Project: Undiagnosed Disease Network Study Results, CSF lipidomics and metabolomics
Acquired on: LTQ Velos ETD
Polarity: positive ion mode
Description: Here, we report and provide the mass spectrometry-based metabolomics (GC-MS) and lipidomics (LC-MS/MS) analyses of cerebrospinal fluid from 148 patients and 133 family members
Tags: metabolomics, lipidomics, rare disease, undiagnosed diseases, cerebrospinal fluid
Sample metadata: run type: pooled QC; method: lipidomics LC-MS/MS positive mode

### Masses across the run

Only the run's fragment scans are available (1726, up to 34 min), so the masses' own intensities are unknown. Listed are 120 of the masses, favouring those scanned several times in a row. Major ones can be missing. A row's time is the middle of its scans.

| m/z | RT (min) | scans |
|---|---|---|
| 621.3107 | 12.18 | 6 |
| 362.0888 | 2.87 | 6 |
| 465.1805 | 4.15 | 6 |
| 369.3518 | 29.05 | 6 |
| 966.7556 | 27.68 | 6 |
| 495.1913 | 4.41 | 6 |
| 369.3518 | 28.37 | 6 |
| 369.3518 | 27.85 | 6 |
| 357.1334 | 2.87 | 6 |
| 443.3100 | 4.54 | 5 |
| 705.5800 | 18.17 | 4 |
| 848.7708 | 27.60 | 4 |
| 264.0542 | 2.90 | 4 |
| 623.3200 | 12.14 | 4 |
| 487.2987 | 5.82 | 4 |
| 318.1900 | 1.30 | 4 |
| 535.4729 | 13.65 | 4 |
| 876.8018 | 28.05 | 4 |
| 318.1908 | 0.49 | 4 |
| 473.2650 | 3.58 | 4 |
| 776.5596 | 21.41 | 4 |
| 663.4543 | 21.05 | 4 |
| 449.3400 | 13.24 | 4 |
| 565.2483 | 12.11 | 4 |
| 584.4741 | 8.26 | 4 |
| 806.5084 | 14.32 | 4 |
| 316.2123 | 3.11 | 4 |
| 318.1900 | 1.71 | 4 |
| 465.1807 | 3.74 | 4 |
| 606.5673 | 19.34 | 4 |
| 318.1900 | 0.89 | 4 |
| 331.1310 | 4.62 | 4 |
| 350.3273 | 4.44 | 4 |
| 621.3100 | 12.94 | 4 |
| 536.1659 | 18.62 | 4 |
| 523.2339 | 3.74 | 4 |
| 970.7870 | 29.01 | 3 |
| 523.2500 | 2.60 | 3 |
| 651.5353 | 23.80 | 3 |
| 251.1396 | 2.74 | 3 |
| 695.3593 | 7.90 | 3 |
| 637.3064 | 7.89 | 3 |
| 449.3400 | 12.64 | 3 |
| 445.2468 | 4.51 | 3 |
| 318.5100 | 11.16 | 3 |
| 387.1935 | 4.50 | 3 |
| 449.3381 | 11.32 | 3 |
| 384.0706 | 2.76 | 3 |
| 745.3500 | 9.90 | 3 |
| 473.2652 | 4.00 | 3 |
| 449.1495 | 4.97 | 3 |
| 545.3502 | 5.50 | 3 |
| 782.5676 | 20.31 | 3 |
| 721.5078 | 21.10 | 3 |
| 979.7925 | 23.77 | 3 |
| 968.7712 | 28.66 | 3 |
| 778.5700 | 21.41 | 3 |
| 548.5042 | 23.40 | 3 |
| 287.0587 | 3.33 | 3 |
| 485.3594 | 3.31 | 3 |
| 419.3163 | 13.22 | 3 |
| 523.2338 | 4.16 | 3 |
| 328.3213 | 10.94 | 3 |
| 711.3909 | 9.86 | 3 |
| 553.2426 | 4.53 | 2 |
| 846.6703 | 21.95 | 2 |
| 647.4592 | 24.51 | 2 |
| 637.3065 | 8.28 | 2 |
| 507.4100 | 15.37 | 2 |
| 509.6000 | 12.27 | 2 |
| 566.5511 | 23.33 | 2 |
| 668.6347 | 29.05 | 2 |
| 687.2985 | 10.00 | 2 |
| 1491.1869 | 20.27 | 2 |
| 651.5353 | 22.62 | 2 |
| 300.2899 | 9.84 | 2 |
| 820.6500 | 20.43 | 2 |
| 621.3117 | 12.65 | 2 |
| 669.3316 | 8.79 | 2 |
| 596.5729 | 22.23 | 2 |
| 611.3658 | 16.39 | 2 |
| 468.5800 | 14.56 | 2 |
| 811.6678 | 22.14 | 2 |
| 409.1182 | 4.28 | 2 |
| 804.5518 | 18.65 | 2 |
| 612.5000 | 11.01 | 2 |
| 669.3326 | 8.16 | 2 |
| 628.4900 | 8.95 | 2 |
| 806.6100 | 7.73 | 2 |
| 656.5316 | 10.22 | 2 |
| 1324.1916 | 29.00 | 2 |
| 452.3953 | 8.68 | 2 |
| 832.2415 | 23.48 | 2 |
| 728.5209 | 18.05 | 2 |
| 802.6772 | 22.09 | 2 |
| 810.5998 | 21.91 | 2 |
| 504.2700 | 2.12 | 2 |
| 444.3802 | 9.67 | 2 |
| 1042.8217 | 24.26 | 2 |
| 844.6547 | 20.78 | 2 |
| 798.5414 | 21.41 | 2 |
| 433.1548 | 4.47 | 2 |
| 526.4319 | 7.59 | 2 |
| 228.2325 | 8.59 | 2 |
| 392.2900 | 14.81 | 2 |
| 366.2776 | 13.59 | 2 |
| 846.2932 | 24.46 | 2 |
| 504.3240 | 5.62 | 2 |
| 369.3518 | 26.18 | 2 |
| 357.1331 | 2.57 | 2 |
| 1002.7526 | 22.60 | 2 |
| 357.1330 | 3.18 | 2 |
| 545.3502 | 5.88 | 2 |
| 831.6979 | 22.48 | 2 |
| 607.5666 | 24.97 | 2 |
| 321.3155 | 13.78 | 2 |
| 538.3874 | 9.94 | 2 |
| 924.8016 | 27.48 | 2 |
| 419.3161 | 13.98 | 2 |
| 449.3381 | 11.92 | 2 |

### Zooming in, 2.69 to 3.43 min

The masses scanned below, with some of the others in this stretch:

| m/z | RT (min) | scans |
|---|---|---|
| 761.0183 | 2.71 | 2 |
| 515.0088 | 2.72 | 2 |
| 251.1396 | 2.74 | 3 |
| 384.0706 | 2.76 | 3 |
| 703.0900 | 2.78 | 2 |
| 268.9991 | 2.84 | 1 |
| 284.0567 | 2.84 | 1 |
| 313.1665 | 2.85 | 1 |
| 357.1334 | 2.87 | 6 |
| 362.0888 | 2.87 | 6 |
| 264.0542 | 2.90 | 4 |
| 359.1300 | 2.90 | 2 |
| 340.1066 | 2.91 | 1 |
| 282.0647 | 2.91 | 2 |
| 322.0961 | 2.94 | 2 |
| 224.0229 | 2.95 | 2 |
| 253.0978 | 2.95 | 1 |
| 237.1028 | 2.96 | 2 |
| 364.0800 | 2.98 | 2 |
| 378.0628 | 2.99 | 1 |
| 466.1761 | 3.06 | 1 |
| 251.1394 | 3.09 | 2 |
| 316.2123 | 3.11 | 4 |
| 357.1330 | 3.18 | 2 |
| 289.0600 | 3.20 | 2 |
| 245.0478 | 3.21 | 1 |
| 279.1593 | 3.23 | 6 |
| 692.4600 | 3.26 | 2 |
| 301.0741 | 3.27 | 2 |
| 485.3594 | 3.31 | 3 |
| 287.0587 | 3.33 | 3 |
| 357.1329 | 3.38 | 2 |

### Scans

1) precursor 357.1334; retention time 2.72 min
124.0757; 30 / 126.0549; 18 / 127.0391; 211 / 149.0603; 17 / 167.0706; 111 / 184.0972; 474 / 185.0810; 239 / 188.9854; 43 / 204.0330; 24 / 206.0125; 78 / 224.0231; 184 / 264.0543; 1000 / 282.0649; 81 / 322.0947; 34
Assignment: [M+NH4]+ of topiramate (C12H21NO8S); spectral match. CC1(C)OC2COC3(COS(N)(=O)=O)OC(C)(C)OC3C2O1 A positional isomer or stereoisomer could give the same spectrum.
Peak formulas, by exact mass:
- 282.0649 C9H16NO7S+ (C3H9NO lost)
- 264.0543 C9H14NO6S+
- 224.0231 C6H10NO6S+
- 185.0810 C9H13O4+
- 184.0972 C9H14NO3+
- 167.0706 C9H11O3+
- 127.0391 C6H7O3+

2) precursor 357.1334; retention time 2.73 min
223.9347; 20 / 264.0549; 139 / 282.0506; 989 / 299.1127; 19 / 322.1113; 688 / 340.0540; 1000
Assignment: The ion is C12H25N2O8S+. This scan alone may not settle the call. Some main peaks are unassigned, so the spectrum may be mixed.

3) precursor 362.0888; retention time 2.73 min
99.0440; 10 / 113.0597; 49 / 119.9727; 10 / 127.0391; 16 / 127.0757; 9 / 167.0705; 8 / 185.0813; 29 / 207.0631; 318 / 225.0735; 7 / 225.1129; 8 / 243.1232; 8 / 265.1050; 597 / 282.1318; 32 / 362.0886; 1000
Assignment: Comes out with scan 1, and the two masses fit one molecule, C12H21NO8S, as [M+NH4]+ there and [M+Na]+ here. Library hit: topiramate; C12H21NO8S; [M+Na]+; CC1(C)OC2COC3(COS(N)(=O)=O)OC(C)(C)OC3C2O1. A positional isomer or stereoisomer could give the same spectrum.
Peak formulas, by exact mass:
- 362.0886 precursor
- 282.1318 C12H21NNaO5+ (SO3 lost)
- 265.1050 C12H18NaO5+ (H3NO3S lost)
- 207.0631 C9H12NaO4+
- 185.0813 C9H13O4+
- 113.0597 C6H9O2+

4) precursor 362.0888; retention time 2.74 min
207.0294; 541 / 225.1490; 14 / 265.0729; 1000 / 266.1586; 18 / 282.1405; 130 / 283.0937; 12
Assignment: Appears at about the same time as scan 1, and the two masses fit one molecule, C12H21NO8S, as [M+NH4]+ there and [M+Na]+ here. Likely topiramate, CC1(C)OC2COC3(COS(N)(=O)=O)OC(C)(C)OC3C2O1 or a close isomer (C12H21NO8S, [M+Na]+). (p = 0.87). Likely class: Dioxolopyrans. This scan alone may not settle the call.
Peak formulas, by exact mass:
- 265.0729 C8H18NaO6S+ (C4H3NO2 lost)

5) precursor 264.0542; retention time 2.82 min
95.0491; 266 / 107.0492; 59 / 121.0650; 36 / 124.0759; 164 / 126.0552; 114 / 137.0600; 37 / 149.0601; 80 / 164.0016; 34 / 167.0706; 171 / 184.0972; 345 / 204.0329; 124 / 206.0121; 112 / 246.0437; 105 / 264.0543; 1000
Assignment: Tentative composition C9H14NO6S+. This scan alone may not settle the call. (p = 0.73).
Peak formulas, by exact mass:
- 264.0543 precursor
- 246.0437 C9H12NO5S+ (H2O lost)
- 206.0121 C6H8NO5S+ (C3H6O lost)
- 204.0329 C7H10NO4S+ (C2H4O2 lost)
- 184.0972 C9H14NO3+ (SO3 lost)
- 167.0706 C9H11O3+ (H3NO3S lost)
- 164.0016 C4H6NO4S+
- 137.0600 C8H9O2+
- 126.0552 C6H8NO2+
- 124.0759 C7H10NO+
- 121.0650 C8H9O+
- 107.0492 C7H7O+
- 95.0491 C6H7O+

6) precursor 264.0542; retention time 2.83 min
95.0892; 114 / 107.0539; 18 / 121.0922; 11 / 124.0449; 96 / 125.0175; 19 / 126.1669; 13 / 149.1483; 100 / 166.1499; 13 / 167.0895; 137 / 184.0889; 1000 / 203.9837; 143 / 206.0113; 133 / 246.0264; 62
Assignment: Tentative composition C9H14NO6S+. This scan alone may not settle the call. Some main peaks are unassigned, so the spectrum may be mixed.

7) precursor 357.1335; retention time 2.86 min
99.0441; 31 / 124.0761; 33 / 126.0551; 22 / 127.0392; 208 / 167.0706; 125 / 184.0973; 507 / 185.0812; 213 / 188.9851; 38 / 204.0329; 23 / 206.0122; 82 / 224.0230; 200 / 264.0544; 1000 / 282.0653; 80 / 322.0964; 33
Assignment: [M+NH4]+, C12H21NO8S, CC1(C)OC2COC3(COS(N)(=O)=O)OC(C)(C)OC3C2O1, topiramate [level 2] No standard was run, so an isomer is possible.
Peak formulas, by exact mass:
- 322.0964 C12H20NO7S+ (H2O + NH3 lost)
- 282.0653 C9H16NO7S+ (C3H9NO lost)
- 264.0544 C9H14NO6S+
- 224.0230 C6H10NO6S+
- 185.0812 C9H13O4+
- 184.0973 C9H14NO3+
- 167.0706 C9H11O3+
- 127.0392 C6H7O3+
- 99.0441 C5H7O2+

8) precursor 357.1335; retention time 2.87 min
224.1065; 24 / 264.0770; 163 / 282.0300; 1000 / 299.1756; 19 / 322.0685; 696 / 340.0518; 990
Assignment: The ion is C12H25N2O8S+. This scan alone may not settle the call. Some main peaks are unassigned, so the spectrum may be mixed.

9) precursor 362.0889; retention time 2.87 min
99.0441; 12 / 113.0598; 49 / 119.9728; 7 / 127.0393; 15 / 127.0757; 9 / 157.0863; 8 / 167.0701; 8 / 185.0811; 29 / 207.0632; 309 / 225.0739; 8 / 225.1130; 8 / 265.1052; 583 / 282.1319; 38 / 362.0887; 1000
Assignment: Appears at about the same time as scan 1, and the two masses fit one molecule, C12H21NO8S, as [M+NH4]+ there and [M+Na]+ here. C12H21NO8S, seen as [M+Na]+. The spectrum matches topiramate, CC1(C)OC2COC3(COS(N)(=O)=O)OC(C)(C)OC3C2O1 (MSI level 2). Isomers are not excluded.
Peak formulas, by exact mass:
- 362.0887 precursor
- 282.1319 C12H21NNaO5+ (SO3 lost)
- 265.1052 C12H18NaO5+ (H3NO3S lost)
- 207.0632 C9H12NaO4+
- 185.0811 C9H13O4+
- 113.0598 C6H9O2+

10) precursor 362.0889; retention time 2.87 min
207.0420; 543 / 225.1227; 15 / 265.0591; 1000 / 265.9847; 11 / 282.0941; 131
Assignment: Comes out with scan 1, and the two masses fit one molecule, C12H21NO8S, as [M+NH4]+ there and [M+Na]+ here. Likely topiramate, CC1(C)OC2COC3(COS(N)(=O)=O)OC(C)(C)OC3C2O1 or a close isomer (C12H21NO8S, [M+Na]+). This scan alone may not settle the call. (p = 0.87)

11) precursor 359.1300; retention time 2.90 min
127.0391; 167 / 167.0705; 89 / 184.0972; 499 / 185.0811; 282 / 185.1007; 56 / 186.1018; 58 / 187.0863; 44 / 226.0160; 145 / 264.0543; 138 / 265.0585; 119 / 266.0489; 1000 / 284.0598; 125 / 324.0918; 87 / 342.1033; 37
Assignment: Tentative composition C12H25N2O8S+. The selected precursor is its M+2 isotope peak.

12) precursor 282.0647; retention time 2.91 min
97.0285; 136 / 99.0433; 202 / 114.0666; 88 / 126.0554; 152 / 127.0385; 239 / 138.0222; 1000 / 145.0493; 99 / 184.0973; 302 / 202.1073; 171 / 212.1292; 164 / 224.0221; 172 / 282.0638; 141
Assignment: Losses from the precursor: SO3 to 202.1073. Small ions: 126.0554 C6H8NO2+, 114.0666 C4H8N3O+, 97.0285 C5H5O2+. Tentative formulas, best first: C9H16NO7S+ 0.16. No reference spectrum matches.

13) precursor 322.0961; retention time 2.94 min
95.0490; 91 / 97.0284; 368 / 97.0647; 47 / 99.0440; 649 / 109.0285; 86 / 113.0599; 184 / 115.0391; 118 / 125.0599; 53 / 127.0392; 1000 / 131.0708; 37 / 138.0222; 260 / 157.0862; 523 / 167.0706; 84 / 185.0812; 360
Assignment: Tentative formulas, best first: C12H20NO7S+ 0.82. If C12H20NO7S+: fragments: 185.0812 C9H13O4+, 167.0706 C9H11O3+, 157.0862 C8H13O3+, 138.0222 C3H8NO3S+, 127.0392 C6H7O3+, 125.0599 C7H9O2+, 115.0391 C5H7O3+, 113.0599 C6H9O2+, 109.0285 C6H5O2+, 99.0440 C5H7O2+, 97.0647 C6H9O+, 97.0284 C5H5O2+, 95.0490 C6H7O+. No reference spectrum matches.

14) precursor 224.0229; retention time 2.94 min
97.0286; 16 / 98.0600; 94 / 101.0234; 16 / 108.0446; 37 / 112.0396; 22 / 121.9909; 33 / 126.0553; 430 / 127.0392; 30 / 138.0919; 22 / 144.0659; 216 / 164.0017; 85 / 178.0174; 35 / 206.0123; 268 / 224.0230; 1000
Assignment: Tentative composition C6H10NO6S+. (p = 0.80).
Peak formulas, by exact mass:
- 224.0230 precursor
- 206.0123 C6H8NO5S+ (H2O lost)
- 178.0174 C5H8NO4S+ (CH2O2 lost)
- 164.0017 C4H6NO4S+ (C2H4O2 lost)
- 144.0659 C6H10NO3+ (SO3 lost)
- 127.0392 C6H7O3+ (H3NO3S lost)
- 126.0553 C6H8NO2+ (H2O4S lost)
- 121.9909 C2H4NO3S+
- 112.0396 C5H6NO2+
- 108.0446 C6H6NO+
- 98.0600 C5H8NO+

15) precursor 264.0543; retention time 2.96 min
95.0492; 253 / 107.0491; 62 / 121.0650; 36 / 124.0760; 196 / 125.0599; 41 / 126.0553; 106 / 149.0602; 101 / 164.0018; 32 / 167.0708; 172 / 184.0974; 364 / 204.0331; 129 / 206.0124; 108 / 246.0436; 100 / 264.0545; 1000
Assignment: Tentative composition C9H14NO6S+. This scan alone may not settle the call. (p = 0.73).
Peak formulas, by exact mass:
- 264.0545 precursor
- 246.0436 C9H12NO5S+ (H2O lost)
- 206.0124 C6H8NO5S+ (C3H6O lost)
- 204.0331 C7H10NO4S+ (C2H4O2 lost)
- 184.0974 C9H14NO3+ (SO3 lost)
- 167.0708 C9H11O3+ (H3NO3S lost)
- 164.0018 C4H6NO4S+
- 126.0553 C6H8NO2+
- 125.0599 C7H9O2+
- 124.0760 C7H10NO+
- 121.0650 C8H9O+
- 107.0491 C7H7O+
- 95.0492 C6H7O+

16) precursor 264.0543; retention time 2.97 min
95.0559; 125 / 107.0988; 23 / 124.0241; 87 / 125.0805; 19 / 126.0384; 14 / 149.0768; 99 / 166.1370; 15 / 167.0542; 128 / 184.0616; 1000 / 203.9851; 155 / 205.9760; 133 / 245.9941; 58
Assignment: Tentative composition C9H14NO6S+. This scan alone may not settle the call. (p = 0.72).
Peak formulas, by exact mass:
- 205.9760 C5H4NO6S+ (C4H10 lost)
- 184.0616 C8H10NO4+ (CH4O2S lost)
- 124.0241 C2H6NO5+

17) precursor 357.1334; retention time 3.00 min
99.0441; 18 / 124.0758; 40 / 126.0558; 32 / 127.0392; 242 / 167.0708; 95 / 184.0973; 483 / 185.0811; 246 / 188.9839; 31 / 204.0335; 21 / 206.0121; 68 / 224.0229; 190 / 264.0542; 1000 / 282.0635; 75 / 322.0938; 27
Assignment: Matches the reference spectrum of topiramate. Formula C12H21NO8S, ion [M+NH4]+, structure CC1(C)OC2COC3(COS(N)(=O)=O)OC(C)(C)OC3C2O1. A positional isomer or stereoisomer could give the same spectrum.
Peak formulas, by exact mass:
- 264.0542 C9H14NO6S+
- 224.0229 C6H10NO6S+
- 185.0811 C9H13O4+
- 184.0973 C9H14NO3+
- 167.0708 C9H11O3+
- 127.0392 C6H7O3+
- 99.0441 C5H7O2+

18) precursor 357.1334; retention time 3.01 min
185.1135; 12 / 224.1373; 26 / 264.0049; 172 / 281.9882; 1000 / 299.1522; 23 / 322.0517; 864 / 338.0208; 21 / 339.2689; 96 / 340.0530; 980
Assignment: The ion is C12H25N2O8S+. This scan alone may not settle the call. Some main peaks are unassigned, so the spectrum may be mixed.

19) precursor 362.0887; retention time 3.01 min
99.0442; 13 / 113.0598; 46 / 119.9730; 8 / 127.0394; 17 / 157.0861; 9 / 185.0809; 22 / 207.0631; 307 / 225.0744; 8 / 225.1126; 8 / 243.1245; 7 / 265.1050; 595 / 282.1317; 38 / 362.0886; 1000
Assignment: This mass peaks at the same time as that of scan 1, and the two masses fit one molecule, C12H21NO8S, as [M+NH4]+ there and [M+Na]+ here. Putatively topiramate (C12H21NO8S, [M+Na]+): CC1(C)OC2COC3(COS(N)(=O)=O)OC(C)(C)OC3C2O1 Regioisomers cannot be ruled out by MS2.
Peak formulas, by exact mass:
- 362.0886 precursor
- 282.1317 C12H21NNaO5+ (SO3 lost)
- 265.1050 C12H18NaO5+ (H3NO3S lost)
- 207.0631 C9H12NaO4+
- 185.0809 C9H13O4+
- 113.0598 C6H9O2+

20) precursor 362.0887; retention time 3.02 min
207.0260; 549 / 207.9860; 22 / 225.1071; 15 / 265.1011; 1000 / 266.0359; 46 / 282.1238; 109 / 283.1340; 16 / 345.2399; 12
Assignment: This mass peaks at the same time as that of scan 1, and together they fit one molecule, C12H21NO8S, as [M+NH4]+ there and [M+Na]+ here. That would make the ion C12H21NNaO8S+.

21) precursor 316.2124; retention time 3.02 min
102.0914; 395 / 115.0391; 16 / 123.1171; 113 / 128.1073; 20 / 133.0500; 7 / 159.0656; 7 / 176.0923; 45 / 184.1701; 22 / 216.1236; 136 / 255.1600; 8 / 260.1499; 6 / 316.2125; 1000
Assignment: [M+H]+ of C16H29NO5; best candidate, uncertain: COC(=O)CCC(=O)OCCN1C(C)(C)CC(O)CC1(C)C. (p = 0.61). Likely class: Fatty Acyls.
Candidates for C16H29NO5 [M+H]+, with the chance of each:
- COC(=O)CCC(=O)OCCN1C(C)(C)CC(O)CC1(C)C (0.61)
- C=C(CC(=O)OC)OOCCN1C(C)(C)CC(O)CC1(C)C (0.07)
- COC(=O)CCC(=O)OCCN1C(C)(C)CCC(O)C1(C)C (0.05)
- none of these (0.27)
Peak formulas, by exact mass:
- 316.2125 precursor
- 216.1236 C10H18NO4+
- 184.1701 C11H22NO+
- 176.0923 C7H14NO4+
- 128.1073 C7H14NO+
- 123.1171 C9H15+
- 102.0914 C5H12NO+

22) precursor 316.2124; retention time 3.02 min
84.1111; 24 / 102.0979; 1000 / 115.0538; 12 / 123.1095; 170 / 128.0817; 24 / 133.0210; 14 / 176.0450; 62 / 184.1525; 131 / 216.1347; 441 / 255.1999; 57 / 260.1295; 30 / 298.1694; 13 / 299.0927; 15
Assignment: The ion is C16H30NO5+. This scan alone may not settle the call. Some main peaks are unassigned, so the spectrum may be mixed.

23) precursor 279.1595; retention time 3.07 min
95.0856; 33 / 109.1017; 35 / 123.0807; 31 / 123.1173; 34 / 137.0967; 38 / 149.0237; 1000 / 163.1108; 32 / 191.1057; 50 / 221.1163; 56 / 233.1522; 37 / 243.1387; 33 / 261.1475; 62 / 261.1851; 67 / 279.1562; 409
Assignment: Likely formula C16H22O4 ([M+H]+, ion C16H23O4+). (p = 0.92).
Candidates for C16H22O4 [M+H]+, with the chance of each:
- Dibutyl phthalate, CCCCOC(=O)c1ccccc1C(=O)OCCCC (0.10)
- Octyl hydrogen phthalate, CCCCCCCCOC(=O)c1ccccc1C(=O)O (0.04)
- Diisobutyl phthalate, CC(C)COC(=O)c1ccccc1C(=O)OCC(C)C (0.04)
- none of these (0.82)
Peak formulas, by exact mass:
- 149.0237 C8H5O3+

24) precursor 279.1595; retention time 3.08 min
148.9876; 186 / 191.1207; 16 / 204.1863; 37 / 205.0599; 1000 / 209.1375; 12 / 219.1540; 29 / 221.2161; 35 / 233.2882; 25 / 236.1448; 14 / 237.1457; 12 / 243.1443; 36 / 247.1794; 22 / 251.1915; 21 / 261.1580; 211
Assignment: Tentative composition C16H23O4+. This scan alone may not settle the call. Some main peaks are unassigned, so the spectrum may be mixed.

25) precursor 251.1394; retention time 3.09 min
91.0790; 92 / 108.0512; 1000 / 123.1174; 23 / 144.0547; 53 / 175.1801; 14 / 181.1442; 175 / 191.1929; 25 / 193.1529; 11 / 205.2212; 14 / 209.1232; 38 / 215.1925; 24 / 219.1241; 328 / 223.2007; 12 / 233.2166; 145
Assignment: The ion is C13H19N2O3+. This scan alone may not settle the call. Some main peaks are unassigned, so the spectrum may be mixed.

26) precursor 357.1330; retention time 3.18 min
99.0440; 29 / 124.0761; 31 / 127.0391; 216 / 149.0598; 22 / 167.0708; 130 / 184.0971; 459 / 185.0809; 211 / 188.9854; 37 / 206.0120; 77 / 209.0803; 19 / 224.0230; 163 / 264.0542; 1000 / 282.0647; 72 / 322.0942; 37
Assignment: Level 2: topiramate | C12H21NO8S | [M+NH4]+ | NS(=O)(=O)OCC12OCC3OC(C)(C)OC3C1OC(C)(C)O2 Regioisomers cannot be ruled out by MS2.
Peak formulas, by exact mass:
- 282.0647 C9H16NO7S+ (C3H9NO lost)
- 264.0542 C9H14NO6S+
- 224.0230 C6H10NO6S+
- 185.0809 C9H13O4+
- 184.0971 C9H14NO3+
- 167.0708 C9H11O3+
- 127.0391 C6H7O3+
- 99.0440 C5H7O2+

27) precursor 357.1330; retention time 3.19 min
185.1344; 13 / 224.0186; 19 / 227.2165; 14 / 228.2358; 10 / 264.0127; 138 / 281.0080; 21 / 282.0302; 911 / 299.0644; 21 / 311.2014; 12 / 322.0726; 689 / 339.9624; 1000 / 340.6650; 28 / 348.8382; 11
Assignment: The ion is C12H25N2O8S+. This scan alone may not settle the call. Some main peaks are unassigned, so the spectrum may be mixed.

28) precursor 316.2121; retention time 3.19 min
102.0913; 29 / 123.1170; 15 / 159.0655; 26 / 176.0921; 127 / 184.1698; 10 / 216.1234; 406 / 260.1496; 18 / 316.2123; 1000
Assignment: [M+H]+ of C16H29NO5; best candidate, uncertain: COC(=O)CCC(=O)OCCN1C(C)(C)CC(O)CC1(C)C. (p = 0.65).
Candidates for C16H29NO5 [M+H]+, with the chance of each:
- COC(=O)CCC(=O)OCCN1C(C)(C)CC(O)CC1(C)C (0.65)
- C=C(CC(=O)OC)OOCCN1C(C)(C)CC(O)CC1(C)C (0.06)
- COC(=O)CCC(=O)OCCN1C(C)(C)CCC(O)C1(C)C (0.03)
- none of these (0.26)
Peak formulas, by exact mass:
- 316.2123 precursor
- 260.1496 C12H22NO5+ (C4H8 lost)
- 216.1234 C10H18NO4+
- 176.0921 C7H14NO4+
- 159.0655 C7H11O4+
- 102.0913 C5H12NO+

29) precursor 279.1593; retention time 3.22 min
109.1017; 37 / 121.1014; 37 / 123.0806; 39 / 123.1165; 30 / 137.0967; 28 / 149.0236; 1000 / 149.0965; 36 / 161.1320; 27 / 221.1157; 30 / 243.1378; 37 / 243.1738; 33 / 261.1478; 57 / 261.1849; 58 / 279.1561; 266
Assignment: Likely formula C16H22O4 ([M+H]+, ion C16H23O4+). (p = 0.94).
Peak formulas, by exact mass:
- 149.0236 C8H5O3+

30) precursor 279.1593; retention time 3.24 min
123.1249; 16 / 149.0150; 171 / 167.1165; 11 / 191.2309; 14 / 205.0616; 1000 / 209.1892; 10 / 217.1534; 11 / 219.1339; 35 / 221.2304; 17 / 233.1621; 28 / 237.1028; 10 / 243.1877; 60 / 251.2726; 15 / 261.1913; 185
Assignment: The ion is C16H23O4+. This scan alone may not settle the call. Some main peaks are unassigned, so the spectrum may be mixed.

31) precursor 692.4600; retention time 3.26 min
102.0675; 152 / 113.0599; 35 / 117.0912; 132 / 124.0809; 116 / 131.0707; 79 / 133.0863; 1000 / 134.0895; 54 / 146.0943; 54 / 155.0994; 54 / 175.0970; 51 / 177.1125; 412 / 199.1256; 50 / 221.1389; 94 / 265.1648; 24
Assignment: Small ions: 133.0863 C6H13O3+, 131.0707 C6H11O3+, 117.0912 C6H13O2+. No confident formula. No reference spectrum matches.

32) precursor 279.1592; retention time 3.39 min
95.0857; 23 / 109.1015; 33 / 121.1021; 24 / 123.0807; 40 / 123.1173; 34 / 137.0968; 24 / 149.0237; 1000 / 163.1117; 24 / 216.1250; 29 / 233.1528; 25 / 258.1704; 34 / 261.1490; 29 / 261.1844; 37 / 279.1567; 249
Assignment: Likely formula C16H22O4 ([M+H]+, ion C16H23O4+). (p = 0.96).
Peak formulas, by exact mass:
- 279.1567 precursor
- 149.0237 C8H5O3+

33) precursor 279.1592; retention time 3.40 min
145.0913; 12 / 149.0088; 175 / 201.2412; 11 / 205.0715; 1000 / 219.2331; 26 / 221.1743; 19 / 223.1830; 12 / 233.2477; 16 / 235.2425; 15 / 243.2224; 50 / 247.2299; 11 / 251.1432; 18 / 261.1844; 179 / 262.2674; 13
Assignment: Tentative composition C16H23O4+. Some main peaks are unassigned, so the spectrum may be mixed.

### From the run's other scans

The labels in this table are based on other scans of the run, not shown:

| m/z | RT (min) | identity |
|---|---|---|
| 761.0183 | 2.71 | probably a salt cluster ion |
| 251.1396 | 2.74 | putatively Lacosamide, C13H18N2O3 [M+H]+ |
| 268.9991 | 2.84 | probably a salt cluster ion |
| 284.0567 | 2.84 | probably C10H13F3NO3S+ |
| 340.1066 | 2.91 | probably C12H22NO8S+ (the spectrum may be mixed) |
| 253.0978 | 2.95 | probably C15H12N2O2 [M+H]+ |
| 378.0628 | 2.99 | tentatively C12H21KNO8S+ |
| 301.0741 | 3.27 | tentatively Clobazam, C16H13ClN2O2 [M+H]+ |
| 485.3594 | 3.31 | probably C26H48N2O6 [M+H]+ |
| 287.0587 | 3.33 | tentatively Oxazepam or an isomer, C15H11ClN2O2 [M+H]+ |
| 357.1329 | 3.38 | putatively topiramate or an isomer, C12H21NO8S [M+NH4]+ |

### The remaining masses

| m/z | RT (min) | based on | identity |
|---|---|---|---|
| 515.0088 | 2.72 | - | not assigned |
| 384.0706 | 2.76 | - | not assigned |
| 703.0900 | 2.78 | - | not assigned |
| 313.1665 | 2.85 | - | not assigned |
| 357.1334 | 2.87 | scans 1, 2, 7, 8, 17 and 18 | putatively topiramate or an isomer, C12H21NO8S [M+NH4]+ |
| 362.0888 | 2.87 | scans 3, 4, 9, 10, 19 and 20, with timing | probably [M+Na]+ of the molecule that gives 357.1334 (putatively topiramate or an isomer) |
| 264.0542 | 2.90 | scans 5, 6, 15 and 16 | tentatively C9H14NO6S+ |
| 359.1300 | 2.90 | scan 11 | perhaps an isotope peak of C12H25N2O8S+ |
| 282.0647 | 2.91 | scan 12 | not assigned |
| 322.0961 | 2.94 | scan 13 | not assigned |
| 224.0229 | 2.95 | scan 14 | tentatively C6H10NO6S+ |
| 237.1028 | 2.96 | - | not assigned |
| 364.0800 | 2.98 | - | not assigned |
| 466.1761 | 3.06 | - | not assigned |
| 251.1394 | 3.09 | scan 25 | probably C13H19N2O3+ (the spectrum may be mixed) |
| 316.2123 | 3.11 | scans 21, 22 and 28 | tentatively COC(=O)CCC(=O)OCCN1C(C)(C)CC(O)CC1(C)C, C16H29NO5 [M+H]+, usually a lab contaminant |
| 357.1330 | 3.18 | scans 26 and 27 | putatively topiramate or an isomer, C12H21NO8S [M+NH4]+ |
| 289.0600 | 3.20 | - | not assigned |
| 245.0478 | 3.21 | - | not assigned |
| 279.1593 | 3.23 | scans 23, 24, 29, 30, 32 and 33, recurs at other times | probably C16H22O4 [M+H]+ (perhaps background, or a peak's tail) |
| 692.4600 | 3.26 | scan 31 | not assigned |

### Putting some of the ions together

- At 2.87 min, 2 masses probably come from one molecule, putatively topiramate or an isomer (C12H21NO8S): 357.1334 [M+NH4]+ and 362.0888 [M+Na]+.